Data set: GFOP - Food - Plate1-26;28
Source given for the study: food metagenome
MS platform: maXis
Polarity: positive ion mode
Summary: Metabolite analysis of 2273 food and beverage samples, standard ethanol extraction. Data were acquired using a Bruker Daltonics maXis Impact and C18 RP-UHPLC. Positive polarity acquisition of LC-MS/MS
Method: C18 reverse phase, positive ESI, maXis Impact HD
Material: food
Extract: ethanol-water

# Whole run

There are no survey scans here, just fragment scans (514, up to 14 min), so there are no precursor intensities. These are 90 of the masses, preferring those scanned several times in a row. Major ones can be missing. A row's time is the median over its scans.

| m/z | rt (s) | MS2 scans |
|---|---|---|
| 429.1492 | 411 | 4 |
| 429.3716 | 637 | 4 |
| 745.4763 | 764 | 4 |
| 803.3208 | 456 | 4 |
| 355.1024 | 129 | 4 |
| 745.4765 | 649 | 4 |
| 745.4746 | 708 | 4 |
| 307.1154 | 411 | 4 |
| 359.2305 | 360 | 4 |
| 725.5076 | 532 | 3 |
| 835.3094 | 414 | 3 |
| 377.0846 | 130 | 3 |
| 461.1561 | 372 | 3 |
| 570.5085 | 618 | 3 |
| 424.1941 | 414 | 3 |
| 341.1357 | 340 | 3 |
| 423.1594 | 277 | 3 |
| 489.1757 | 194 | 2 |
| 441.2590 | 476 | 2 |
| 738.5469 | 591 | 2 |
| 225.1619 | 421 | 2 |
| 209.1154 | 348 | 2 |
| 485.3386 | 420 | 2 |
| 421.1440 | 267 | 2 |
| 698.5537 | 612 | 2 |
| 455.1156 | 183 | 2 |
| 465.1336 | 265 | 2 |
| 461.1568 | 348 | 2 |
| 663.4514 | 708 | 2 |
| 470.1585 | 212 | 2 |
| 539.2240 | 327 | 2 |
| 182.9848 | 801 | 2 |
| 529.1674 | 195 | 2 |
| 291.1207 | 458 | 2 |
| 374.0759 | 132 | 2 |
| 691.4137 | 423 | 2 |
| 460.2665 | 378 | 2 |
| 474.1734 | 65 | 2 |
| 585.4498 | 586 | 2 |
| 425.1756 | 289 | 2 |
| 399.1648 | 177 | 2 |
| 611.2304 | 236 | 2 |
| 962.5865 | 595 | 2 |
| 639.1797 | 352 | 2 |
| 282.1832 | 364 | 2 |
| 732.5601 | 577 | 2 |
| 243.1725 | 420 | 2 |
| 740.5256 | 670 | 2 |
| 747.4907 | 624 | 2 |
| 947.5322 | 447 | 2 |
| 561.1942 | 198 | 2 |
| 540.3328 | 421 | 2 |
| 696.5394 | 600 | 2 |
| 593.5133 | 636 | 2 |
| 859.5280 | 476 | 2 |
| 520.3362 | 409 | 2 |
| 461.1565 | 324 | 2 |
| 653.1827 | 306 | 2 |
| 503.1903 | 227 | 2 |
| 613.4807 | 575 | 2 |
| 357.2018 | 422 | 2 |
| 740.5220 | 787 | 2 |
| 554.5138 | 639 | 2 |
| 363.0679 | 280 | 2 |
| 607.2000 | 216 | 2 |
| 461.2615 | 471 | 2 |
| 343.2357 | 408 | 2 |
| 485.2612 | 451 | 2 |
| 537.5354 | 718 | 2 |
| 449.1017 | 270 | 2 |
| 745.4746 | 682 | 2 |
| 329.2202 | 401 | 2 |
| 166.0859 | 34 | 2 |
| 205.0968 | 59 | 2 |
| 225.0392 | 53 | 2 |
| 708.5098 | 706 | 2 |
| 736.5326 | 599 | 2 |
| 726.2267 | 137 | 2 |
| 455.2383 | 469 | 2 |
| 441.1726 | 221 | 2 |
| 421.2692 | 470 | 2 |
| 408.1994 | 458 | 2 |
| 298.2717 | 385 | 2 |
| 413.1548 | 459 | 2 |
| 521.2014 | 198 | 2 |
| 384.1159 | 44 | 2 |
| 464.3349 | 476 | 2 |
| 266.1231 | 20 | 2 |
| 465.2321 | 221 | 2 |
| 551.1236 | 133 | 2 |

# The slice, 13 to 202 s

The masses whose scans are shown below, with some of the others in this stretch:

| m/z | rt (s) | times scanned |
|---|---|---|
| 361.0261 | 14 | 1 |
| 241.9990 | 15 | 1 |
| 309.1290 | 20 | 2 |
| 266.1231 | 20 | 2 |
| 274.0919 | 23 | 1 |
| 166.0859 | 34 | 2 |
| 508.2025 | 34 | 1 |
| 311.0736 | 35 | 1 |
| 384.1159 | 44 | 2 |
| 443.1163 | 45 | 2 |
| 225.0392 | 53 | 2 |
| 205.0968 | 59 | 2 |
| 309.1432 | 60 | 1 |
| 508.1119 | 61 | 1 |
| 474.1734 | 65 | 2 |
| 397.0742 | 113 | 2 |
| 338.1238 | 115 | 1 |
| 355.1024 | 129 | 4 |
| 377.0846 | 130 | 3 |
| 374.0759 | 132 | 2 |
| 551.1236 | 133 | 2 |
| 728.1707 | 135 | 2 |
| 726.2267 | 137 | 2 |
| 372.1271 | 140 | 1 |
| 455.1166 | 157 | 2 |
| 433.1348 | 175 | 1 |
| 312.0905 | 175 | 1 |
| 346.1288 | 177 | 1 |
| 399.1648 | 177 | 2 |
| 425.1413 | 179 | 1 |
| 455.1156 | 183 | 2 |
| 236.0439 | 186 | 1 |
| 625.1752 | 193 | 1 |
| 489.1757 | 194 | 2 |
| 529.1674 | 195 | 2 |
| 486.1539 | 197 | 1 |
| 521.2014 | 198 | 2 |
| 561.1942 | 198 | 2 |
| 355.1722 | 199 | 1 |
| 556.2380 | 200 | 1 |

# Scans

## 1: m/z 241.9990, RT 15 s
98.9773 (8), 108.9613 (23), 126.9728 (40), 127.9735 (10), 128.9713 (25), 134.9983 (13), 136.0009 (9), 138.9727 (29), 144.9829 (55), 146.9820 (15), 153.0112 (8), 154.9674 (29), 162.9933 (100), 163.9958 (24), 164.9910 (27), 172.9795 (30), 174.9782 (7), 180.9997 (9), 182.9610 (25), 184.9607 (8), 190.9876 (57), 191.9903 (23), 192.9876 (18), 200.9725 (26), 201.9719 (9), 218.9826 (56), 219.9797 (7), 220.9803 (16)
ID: Likely inorganic or metal-containing ion. (p = 0.80)

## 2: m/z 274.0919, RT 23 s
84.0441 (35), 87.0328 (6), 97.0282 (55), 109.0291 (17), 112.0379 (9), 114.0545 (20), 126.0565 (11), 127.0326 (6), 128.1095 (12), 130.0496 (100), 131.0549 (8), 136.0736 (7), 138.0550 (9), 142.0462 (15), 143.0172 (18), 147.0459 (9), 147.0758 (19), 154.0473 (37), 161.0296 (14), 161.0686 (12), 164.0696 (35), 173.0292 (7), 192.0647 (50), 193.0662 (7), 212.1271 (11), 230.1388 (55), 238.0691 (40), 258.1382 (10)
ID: Precursor loses 2 H2O to 238.0691. Assigned product ions: 192.0647 C10H10NO3+, 130.0496 C5H8NO3+, 97.0282 C5H5O2+. Ion C11H16NO7+, likely [M+H]+ of C11H15NO7; structure open. (p = 0.71).
Candidates for C11H17NO8 [M+H-H2O]+, with the chance of each: O=C(O)C1CCC(=O)N1CC1(O)OCC(O)C(O)C1O: 0.08; N-Fructosyl pyroglutamate, O=C(O)C1CCC(=O)N1CC1(O)OC(CO)C(O)C1O: 0.07; other: 0.85

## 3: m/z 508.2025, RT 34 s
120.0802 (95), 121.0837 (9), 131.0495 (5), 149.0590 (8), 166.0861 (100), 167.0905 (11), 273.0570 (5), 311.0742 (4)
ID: Best ion formula, uncertain: C21H34NO13+. Another ion of the same compound would help confirm this. (p = 0.65)

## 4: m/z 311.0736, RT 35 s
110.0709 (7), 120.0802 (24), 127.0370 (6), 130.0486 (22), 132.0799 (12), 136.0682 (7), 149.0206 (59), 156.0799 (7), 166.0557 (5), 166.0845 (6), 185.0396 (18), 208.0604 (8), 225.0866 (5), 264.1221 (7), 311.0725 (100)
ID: Precursor loses C6H10O5 to 149.0206. Fragments with one fitting formula: 132.0799 C9H10N+, 120.0802 C8H10N+. No confident formula. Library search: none.

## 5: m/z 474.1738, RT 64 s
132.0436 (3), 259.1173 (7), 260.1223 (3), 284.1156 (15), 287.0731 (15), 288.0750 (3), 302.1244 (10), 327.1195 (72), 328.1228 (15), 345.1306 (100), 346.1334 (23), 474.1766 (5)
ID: Precursor loses C5H7NO3 to 345.1306. [M+H]+ of C20H23N7O7, probably Folinic acid, Nc1nc(=O)c2c([nH]1)NCC(CNc1ccc(C(=O)NC(CCC(=O)O)C(=O)O)cc1)N2C=O. (p = 0.74).
Candidates for C20H23N7O7 [M+H]+, with the chance of each: Folinic acid, Nc1nc(=O)c2c([nH]1)NCC(CNc1ccc(C(=O)NC(CCC(=O)O)C(=O)O)cc1)N2C=O: 0.74; CN1C(=O)c2nc(N)nc(=O)n2CC1CNc1ccc(C(=O)NC(CCC(=O)O)C(=O)O)cc1: 0.05; 10-Formyltetrahydrofolate, Nc1nc2c(c(=O)[nH]1)NC(CN(C=O)c1ccc(C(=O)NC(CCC(=O)O)C(=O)O)cc1)CN2: 0.03; other: 0.18

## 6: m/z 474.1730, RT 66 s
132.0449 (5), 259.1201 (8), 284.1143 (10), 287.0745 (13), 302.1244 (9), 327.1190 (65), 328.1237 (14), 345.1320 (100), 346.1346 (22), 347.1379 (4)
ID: Precursor loses C5H7NO3 to 345.1320. Fragment formulas: 284.1143 C14H14N5O2+, 132.0449 C8H6NO+. [M+H]+ of C20H23N7O7, probably Folinic acid, Nc1nc(=O)c2c([nH]1)NCC(CNc1ccc(C(=O)NC(CCC(=O)O)C(=O)O)cc1)N2C=O. (p = 0.75).
Candidates for C20H23N7O7 [M+H]+, with the chance of each: Folinic acid, Nc1nc(=O)c2c([nH]1)NCC(CNc1ccc(C(=O)NC(CCC(=O)O)C(=O)O)cc1)N2C=O: 0.75; CN1C(=O)c2nc(N)nc(=O)n2CC1CNc1ccc(C(=O)NC(CCC(=O)O)C(=O)O)cc1: 0.05; 10-Formyltetrahydrofolate, Nc1nc2c(c(=O)[nH]1)NC(CN(C=O)c1ccc(C(=O)NC(CCC(=O)O)C(=O)O)cc1)CN2: 0.03; other: 0.17

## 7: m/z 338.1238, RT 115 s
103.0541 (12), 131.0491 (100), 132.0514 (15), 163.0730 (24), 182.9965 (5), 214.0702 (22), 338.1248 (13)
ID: Peaks explained: 214.0702 C9H12NO5+, 131.0491 C9H7O+, 103.0541 C8H7+. Ion C16H20NO7+, likely [M+H]+ of C16H19NO7; structure open. (p = 0.83).
Candidates for C16H19NO7 [M+H]+, with the chance of each: COc1cc(C=CCC(=O)NC(CCC(=O)O)C(=O)O)ccc1O (in silico): 0.14; COc1cc(C=CCNC(CC(=O)O)C(=O)O)ccc1OC(C)=O (in silico): 0.03; other: 0.83

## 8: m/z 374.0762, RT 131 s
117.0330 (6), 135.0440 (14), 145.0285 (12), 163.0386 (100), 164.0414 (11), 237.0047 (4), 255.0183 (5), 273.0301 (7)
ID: No confident formula. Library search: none.

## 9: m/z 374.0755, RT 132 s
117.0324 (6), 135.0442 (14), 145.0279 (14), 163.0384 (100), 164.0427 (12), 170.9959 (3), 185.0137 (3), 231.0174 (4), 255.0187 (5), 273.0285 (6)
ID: No confident formula. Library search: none.

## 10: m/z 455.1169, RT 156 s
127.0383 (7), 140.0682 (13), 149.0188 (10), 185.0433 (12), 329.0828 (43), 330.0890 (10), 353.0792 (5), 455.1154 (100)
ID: Tentatively Licoagroside B, Cc1occc(=O)c1OC1OC(COC(=O)CC(C)(O)CC(=O)O)C(O)C(O)C1O or a related isomer (C18H24O12, [M+Na]+). (p = 0.62).
Candidates for C18H24O12 [M+Na]+, with the chance of each: Licoagroside B, Cc1occc(=O)c1OC1OC(COC(=O)CC(C)(O)CC(=O)O)C(O)C(O)C1O: 0.34; other: 0.66

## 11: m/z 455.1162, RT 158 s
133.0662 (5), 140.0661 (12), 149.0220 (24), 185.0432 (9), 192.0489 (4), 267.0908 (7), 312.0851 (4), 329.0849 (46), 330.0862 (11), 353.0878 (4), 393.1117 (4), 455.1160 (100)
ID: Assigned product ions: 393.1117 C17H22NaO9+, 185.0432 C8H9O5+, 149.0220 C8H5O3+. Tentatively Licoagroside B, Cc1occc(=O)c1OC1OC(COC(=O)CC(C)(O)CC(=O)O)C(O)C(O)C1O or a related isomer (C18H24O12, [M+Na]+). (p = 0.60).
Candidates for C18H24O12 [M+Na]+, with the chance of each: Licoagroside B, Cc1occc(=O)c1OC1OC(COC(=O)CC(C)(O)CC(=O)O)C(O)C(O)C1O: 0.33; other: 0.67

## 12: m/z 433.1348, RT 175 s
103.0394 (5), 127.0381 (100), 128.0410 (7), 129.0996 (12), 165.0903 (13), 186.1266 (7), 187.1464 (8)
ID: Fragments: 187.1464 C14H19+, 165.0903 C10H13O2+, 127.0381 C6H7O3+, 103.0394 C4H7O3+. Tentatively Licoagroside B, Cc1occc(=O)c1OC1OC(COC(=O)CC(C)(O)CC(=O)O)C(O)C(O)C1O or a related isomer (C18H24O12, [M+H]+). (p = 0.51)

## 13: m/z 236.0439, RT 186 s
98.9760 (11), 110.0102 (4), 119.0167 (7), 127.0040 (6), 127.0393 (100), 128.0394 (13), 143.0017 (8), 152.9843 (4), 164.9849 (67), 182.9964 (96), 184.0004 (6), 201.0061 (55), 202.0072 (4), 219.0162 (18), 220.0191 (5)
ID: Precursor loses NH3 to 219.0162, H2O + NH3 to 201.0061. Fragments with one fitting formula: 127.0393 C6H7O3+. No confident formula. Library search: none.

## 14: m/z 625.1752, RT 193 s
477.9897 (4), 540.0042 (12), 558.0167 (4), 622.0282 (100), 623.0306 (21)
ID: The ion is C28H33O16+. Some main peaks are unassigned, so the spectrum may be mixed.

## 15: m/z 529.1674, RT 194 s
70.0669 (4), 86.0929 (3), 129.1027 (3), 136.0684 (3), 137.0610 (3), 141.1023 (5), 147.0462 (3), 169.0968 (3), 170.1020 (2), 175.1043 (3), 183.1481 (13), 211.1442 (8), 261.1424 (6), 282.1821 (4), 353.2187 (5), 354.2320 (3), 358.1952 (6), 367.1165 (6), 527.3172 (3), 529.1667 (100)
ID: Precursor loses C6H10O5 to 367.1165. Fragments with one fitting formula: 170.1020 C6H12N5O+, 141.1023 C7H13N2O+, 129.1027 C6H13N2O+. No confident formula. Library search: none.

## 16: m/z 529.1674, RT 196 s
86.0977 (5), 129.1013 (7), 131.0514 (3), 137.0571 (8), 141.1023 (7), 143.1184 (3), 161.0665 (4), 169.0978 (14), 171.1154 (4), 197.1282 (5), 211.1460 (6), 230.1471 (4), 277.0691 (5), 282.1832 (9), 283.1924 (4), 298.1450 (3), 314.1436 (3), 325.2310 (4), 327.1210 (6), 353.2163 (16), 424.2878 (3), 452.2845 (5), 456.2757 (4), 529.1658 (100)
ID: Fragments with one fitting formula: 143.1184 C7H15N2O+, 141.1023 C7H13N2O+. No confident formula. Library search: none.

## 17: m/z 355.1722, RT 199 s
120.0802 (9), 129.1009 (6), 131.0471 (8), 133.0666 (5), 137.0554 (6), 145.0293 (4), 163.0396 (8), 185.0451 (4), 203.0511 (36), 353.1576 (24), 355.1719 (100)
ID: Fragments with one fitting formula: 120.0802 C8H10N+. No confident formula. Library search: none.

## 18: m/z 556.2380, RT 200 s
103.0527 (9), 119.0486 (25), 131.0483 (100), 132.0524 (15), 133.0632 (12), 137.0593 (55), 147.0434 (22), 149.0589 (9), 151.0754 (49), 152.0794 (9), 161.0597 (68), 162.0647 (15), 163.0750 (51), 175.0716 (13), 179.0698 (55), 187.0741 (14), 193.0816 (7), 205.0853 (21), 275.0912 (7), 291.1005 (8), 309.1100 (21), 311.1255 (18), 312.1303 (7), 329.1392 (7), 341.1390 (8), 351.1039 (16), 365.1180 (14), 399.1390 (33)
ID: Fragments: 179.0698 C10H11O3+, 161.0597 C10H9O2+, 137.0593 C8H9O2+, 131.0483 C9H7O+. Ion C26H38NO12+, likely [M+NH4]+ of C26H34O12; structure open. (p = 0.98).
Candidates for C26H34O12 [M+NH4]+, with the chance of each: COc1ccc(C(OC2OC(CO)C(O)C(O)C2O)C(CO)Oc2ccc(C=CCO)cc2OC)cc1O: 0.06; Citrusin A, COc1cc(C=CCO)ccc1OC(CO)C(O)c1ccc(OC2OC(CO)C(O)C(O)C2O)c(OC)c1: 0.05; COc1cc(C(OC2OC(CO)C(O)C(O)C2O)C(CO)Oc2ccc(C=CCO)cc2OC)ccc1O: 0.03; other: 0.86

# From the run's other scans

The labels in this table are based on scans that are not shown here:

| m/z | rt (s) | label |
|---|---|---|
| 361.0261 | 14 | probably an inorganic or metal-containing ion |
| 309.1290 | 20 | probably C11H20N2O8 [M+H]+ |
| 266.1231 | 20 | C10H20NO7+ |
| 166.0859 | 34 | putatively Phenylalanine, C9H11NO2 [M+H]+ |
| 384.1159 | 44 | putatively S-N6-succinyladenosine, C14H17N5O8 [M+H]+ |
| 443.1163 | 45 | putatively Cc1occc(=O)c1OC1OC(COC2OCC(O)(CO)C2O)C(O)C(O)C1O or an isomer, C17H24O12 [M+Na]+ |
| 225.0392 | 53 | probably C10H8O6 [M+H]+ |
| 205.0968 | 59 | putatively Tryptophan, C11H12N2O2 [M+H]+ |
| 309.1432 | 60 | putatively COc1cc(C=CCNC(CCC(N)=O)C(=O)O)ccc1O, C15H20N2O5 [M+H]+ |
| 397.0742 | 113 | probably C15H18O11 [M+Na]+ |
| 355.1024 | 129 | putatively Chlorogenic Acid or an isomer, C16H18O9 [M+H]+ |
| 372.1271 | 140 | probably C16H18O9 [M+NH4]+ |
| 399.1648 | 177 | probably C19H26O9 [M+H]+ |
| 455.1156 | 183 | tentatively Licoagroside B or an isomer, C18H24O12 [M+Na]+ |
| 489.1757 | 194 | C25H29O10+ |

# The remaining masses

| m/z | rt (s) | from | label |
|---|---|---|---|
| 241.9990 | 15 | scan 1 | probably an inorganic or metal-containing ion |
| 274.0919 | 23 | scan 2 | probably C11H15NO7 [M+H]+ |
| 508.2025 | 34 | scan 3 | tentatively C21H34NO13+ |
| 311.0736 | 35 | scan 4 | unassigned |
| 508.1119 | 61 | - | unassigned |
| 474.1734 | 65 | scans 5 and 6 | likely Folinic acid, C20H23N7O7 [M+H]+ |
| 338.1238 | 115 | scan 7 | probably C16H19NO7 [M+H]+ |
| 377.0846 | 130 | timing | probably [M+Na]+ of the molecule that gives 355.1024 (putatively Chlorogenic Acid or an isomer) |
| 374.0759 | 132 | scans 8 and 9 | unassigned |
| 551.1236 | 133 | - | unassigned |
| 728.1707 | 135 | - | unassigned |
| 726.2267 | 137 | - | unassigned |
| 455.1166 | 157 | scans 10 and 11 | tentatively Licoagroside B or an isomer, C18H24O12 [M+Na]+ |
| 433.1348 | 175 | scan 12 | tentatively Licoagroside B or an isomer, C18H24O12 [M+H]+ |
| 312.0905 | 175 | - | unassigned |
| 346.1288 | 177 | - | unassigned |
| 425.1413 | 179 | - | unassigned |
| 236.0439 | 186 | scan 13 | unassigned |
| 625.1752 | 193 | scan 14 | probably C28H33O16+ (the spectrum may be mixed) |
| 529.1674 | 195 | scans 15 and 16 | unassigned |
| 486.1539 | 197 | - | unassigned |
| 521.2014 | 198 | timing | probably [M+H-H2O]+ of the molecule that gives 556.2380 (C26H34O12) |
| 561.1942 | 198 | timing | probably [M+Na]+ of the molecule that gives 556.2380 (C26H34O12) |
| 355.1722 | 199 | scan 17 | unassigned |
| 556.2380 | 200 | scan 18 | probably C26H34O12 [M+NH4]+ |

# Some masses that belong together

- At 129 s, 2 masses probably come from one molecule, putatively Chlorogenic Acid or an isomer (C16H18O9): 355.1024 [M+H]+ and 377.0846 [M+Na]+.
- At 200 s, 3 masses probably come from one molecule, C26H34O12: 556.2380 [M+NH4]+, 561.1942 [M+Na]+ and 521.2014 [M+H-H2O]+.